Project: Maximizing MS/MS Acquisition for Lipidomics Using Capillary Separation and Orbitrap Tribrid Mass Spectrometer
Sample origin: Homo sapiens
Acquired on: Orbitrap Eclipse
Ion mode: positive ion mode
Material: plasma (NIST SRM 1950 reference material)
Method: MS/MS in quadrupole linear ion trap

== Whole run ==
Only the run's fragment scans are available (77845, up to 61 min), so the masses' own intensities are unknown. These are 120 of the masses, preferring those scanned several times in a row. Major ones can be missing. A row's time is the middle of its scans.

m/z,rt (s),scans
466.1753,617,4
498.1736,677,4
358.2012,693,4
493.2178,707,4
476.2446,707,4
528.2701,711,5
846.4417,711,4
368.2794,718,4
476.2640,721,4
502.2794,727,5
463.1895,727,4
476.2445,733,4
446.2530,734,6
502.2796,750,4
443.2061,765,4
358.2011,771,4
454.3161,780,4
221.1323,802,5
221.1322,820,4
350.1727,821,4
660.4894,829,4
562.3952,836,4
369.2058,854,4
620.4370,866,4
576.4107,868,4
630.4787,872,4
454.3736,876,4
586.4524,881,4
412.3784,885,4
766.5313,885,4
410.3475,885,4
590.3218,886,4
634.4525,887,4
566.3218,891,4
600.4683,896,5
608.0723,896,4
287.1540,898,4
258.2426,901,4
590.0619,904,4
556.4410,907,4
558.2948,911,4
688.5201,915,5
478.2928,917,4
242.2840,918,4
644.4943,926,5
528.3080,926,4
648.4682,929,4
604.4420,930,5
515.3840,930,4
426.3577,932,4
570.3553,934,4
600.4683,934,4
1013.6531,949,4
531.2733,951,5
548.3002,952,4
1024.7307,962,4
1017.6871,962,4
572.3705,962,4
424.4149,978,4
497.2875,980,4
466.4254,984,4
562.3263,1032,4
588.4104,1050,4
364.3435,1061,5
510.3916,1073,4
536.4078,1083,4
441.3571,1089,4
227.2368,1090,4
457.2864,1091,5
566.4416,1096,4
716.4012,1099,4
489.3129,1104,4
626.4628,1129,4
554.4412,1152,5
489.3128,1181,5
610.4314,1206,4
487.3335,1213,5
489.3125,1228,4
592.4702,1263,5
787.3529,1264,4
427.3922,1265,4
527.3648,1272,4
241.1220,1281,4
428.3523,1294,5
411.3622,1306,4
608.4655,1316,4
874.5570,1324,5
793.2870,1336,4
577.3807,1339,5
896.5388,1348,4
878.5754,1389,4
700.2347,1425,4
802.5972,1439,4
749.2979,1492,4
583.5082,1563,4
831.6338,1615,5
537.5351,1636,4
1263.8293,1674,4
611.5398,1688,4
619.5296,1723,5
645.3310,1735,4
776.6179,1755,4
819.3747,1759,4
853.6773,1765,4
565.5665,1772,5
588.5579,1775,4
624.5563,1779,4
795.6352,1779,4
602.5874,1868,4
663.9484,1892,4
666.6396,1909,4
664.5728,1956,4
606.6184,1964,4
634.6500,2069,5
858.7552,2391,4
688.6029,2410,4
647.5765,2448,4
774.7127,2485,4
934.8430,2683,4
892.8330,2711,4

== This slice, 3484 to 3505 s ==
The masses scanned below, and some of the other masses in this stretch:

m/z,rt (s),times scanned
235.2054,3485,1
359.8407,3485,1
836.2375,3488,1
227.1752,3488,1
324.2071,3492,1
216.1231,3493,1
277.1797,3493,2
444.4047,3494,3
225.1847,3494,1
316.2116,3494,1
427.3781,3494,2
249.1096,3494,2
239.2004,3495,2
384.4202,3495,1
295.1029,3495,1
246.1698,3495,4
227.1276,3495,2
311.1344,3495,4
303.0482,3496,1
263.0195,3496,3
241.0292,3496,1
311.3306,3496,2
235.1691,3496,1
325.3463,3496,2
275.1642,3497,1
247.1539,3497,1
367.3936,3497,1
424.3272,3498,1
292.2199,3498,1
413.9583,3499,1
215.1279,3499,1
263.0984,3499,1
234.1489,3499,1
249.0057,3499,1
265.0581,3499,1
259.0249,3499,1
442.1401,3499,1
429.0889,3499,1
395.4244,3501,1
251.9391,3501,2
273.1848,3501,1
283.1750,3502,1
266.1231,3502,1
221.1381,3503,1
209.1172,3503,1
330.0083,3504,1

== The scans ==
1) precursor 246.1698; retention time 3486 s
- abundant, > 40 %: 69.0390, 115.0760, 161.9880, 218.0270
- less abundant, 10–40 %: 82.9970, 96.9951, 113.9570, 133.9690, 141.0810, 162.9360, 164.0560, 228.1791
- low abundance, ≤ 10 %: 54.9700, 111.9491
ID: Ion formula probably C12H24NO4+. Much of the strong signal is not assigned to this ion.

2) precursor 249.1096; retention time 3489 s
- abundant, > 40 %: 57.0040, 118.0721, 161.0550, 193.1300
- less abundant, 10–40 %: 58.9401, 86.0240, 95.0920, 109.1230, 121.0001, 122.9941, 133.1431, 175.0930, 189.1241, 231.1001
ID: Ion formula probably C12H18NaO4+. Much of the strong signal is not assigned to this ion.

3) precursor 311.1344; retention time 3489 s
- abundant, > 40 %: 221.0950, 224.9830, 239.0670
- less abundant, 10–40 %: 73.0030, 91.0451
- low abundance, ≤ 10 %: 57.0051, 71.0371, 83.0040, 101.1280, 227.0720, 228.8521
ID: Reads as siloxane background ion. A better scan would help confirm this. Confidence 0.93.

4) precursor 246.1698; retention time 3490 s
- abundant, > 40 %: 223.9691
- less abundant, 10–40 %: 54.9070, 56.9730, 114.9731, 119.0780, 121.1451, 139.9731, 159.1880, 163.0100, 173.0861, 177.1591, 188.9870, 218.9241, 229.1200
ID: Ion formula probably C12H24NO4+. Much of the strong signal is not assigned to this ion.

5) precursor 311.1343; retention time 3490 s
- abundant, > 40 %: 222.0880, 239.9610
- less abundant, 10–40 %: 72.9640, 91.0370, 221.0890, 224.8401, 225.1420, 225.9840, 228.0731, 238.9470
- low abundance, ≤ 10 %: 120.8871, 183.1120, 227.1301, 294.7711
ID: Reads as siloxane background ion. A better scan would help confirm this. Confidence 0.93.

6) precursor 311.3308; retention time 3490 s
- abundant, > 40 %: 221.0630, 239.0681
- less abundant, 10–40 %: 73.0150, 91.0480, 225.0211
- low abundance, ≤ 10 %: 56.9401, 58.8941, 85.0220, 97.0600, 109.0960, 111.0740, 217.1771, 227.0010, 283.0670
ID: Reads as siloxane background ion. A better scan would help confirm this. Confidence 0.93.

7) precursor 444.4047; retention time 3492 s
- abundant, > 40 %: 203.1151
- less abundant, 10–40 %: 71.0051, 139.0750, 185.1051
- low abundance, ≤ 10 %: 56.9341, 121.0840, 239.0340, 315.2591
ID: The ion is C26H54NO4+. A better scan would help confirm this.

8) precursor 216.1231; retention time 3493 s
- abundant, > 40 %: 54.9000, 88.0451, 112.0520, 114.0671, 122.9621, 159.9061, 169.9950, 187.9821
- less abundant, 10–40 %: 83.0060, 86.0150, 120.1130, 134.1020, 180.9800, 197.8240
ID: Ion formula probably C10H18NO4+. Much of the strong signal is not assigned to this ion.

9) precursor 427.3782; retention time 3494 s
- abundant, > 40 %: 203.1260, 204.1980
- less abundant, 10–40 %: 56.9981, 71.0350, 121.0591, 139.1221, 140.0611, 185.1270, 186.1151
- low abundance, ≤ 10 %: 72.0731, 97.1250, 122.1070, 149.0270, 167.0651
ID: The ion is C26H51O4+. A better scan would help confirm this.

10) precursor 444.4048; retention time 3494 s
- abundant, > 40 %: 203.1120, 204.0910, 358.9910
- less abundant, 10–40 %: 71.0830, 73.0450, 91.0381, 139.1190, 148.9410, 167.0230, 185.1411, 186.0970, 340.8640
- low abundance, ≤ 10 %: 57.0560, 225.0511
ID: Ion formula probably C26H54NO4+. Much of the strong signal is not assigned to this ion.

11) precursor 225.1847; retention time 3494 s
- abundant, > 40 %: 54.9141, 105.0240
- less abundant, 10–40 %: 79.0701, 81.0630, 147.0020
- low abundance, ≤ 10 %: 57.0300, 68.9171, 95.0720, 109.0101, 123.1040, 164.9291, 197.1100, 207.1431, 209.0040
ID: The ion is C14H25O2+. A better scan would help confirm this. Much of the strong signal is not assigned to this ion.

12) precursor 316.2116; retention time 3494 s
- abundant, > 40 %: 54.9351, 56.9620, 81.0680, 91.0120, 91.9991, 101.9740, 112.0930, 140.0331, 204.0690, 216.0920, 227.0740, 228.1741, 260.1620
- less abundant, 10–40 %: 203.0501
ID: Ion formula probably C16H30NO5+. Much of the strong signal is not assigned to this ion.

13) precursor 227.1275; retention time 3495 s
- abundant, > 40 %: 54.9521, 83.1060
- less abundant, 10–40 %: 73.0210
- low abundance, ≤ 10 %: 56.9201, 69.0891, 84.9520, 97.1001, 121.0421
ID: The ion is C12H19O4+. A better scan would help confirm this. Much of the strong signal is not assigned to this ion.

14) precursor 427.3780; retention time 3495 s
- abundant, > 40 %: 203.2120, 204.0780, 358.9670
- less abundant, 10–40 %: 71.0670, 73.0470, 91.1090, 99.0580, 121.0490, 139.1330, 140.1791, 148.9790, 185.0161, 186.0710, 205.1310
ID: The ion is C26H51O4+. A better scan would help confirm this. Much of the strong signal is not assigned to this ion.

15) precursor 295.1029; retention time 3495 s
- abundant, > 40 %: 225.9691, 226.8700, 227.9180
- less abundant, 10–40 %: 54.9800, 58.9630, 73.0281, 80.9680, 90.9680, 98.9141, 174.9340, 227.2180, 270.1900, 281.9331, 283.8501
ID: Formula: undetermined. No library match.

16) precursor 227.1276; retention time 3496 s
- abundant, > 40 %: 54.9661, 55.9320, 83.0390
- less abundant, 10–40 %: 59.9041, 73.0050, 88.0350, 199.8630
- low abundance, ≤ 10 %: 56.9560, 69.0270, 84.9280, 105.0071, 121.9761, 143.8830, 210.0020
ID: The ion is C12H19O4+. A better scan would help confirm this. Much of the strong signal is not assigned to this ion.

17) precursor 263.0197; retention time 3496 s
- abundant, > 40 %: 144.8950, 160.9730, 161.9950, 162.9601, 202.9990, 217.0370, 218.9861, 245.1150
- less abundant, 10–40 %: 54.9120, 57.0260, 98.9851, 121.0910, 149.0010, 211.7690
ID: Neutral losses: C2H4O2 to 202.9990. Formula: undetermined. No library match.

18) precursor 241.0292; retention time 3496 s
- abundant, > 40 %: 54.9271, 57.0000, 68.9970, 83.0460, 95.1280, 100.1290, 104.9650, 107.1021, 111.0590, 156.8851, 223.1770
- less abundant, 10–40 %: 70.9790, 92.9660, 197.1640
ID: Formula: undetermined. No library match.

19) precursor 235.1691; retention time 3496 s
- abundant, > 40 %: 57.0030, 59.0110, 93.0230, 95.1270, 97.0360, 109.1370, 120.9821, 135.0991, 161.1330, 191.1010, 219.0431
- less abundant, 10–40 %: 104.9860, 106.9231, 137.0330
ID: Ion formula probably C15H23O2+. Much of the strong signal is not assigned to this ion.

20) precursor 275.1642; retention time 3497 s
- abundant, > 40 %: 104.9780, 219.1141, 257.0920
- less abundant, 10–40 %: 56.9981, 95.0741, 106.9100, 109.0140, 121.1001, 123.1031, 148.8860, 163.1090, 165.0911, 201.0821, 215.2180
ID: Formula: undetermined. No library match.

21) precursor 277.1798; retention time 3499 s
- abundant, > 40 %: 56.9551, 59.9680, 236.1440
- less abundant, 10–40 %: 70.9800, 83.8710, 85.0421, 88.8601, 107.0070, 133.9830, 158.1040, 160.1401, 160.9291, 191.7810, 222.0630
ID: Ion formula probably C17H25O3+. This ion alone may not settle the call. Much of the strong signal is not assigned to this ion.

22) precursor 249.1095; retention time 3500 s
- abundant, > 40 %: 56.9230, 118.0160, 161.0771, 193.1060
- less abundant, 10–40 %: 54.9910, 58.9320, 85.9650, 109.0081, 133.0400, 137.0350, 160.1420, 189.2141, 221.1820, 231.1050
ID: The ion is C12H18NaO4+. This ion alone may not settle the call. Much of the strong signal is not assigned to this ion.

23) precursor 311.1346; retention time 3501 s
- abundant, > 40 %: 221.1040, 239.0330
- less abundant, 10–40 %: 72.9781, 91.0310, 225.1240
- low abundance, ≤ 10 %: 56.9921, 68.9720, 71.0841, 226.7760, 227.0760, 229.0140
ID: Reads as siloxane background ion. A better scan would help confirm this. Confidence 0.93.

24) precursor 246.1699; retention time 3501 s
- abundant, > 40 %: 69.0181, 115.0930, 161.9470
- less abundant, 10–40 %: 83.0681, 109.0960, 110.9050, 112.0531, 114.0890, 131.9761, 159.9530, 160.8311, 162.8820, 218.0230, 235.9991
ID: Ion formula probably C12H24NO4+. Much of the strong signal is not assigned to this ion.

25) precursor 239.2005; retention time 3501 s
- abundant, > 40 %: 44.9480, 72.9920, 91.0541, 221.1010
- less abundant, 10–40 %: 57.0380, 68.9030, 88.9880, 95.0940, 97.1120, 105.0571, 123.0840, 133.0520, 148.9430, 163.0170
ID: Ion formula probably C15H27O2+. Much of the strong signal is not assigned to this ion.

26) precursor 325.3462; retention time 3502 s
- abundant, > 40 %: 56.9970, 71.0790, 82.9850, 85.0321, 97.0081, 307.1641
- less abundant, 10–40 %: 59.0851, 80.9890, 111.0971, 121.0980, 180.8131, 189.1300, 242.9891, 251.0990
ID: Formula: undetermined. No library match.

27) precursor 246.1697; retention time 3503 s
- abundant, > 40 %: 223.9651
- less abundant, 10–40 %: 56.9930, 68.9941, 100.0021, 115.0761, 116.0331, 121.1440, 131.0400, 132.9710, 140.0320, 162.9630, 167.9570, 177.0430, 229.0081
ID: Ion formula probably C12H24NO4+. A better scan would help confirm this. Much of the strong signal is not assigned to this ion.

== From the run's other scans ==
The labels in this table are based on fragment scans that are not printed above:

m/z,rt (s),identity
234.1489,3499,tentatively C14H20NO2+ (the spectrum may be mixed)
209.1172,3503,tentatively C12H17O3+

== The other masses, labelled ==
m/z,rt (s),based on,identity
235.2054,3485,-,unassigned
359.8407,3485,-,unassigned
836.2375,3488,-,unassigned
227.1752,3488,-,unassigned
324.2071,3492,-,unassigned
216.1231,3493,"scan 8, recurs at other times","tentatively C10H18NO4+ (the spectrum may be mixed) (perhaps background, or a peak's tail)"
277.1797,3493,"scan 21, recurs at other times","tentatively C17H25O3+ (the spectrum may be mixed) (perhaps background, or a peak's tail)"
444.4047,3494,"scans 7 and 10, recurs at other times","probably C26H54NO4+ (perhaps background, or a peak's tail)"
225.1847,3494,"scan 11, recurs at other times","probably C14H25O2+ (the spectrum may be mixed) (perhaps background, or a peak's tail)"
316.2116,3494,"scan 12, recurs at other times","tentatively C16H30NO5+ (the spectrum may be mixed) (perhaps background, or a peak's tail)"
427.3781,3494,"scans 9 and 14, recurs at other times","probably C26H51O4+ (perhaps background, or a peak's tail)"
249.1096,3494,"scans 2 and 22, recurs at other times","tentatively C12H18NaO4+ (the spectrum may be mixed) (perhaps background, or a peak's tail)"
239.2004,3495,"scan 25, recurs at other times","tentatively C15H27O2+ (the spectrum may be mixed) (perhaps background, or a peak's tail)"
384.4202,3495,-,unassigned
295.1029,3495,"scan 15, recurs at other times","unassigned (perhaps background, or a peak's tail)"
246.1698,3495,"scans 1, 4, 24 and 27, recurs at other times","tentatively C12H24NO4+ (the spectrum may be mixed) (perhaps background, or a peak's tail)"
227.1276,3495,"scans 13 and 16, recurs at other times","probably C12H19O4+ (the spectrum may be mixed) (perhaps background, or a peak's tail)"
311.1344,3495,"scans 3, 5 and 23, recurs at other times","probably a siloxane background ion (perhaps background, or a peak's tail)"
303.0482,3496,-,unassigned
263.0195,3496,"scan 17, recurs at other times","unassigned (perhaps background, or a peak's tail)"
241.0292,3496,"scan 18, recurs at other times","unassigned (perhaps background, or a peak's tail)"
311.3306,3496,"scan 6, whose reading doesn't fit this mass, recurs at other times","unassigned (perhaps background, or a peak's tail)"
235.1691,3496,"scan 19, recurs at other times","tentatively C15H23O2+ (the spectrum may be mixed) (perhaps background, or a peak's tail)"
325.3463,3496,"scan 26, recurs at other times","unassigned (perhaps background, or a peak's tail)"
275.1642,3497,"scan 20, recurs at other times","unassigned (perhaps background, or a peak's tail)"
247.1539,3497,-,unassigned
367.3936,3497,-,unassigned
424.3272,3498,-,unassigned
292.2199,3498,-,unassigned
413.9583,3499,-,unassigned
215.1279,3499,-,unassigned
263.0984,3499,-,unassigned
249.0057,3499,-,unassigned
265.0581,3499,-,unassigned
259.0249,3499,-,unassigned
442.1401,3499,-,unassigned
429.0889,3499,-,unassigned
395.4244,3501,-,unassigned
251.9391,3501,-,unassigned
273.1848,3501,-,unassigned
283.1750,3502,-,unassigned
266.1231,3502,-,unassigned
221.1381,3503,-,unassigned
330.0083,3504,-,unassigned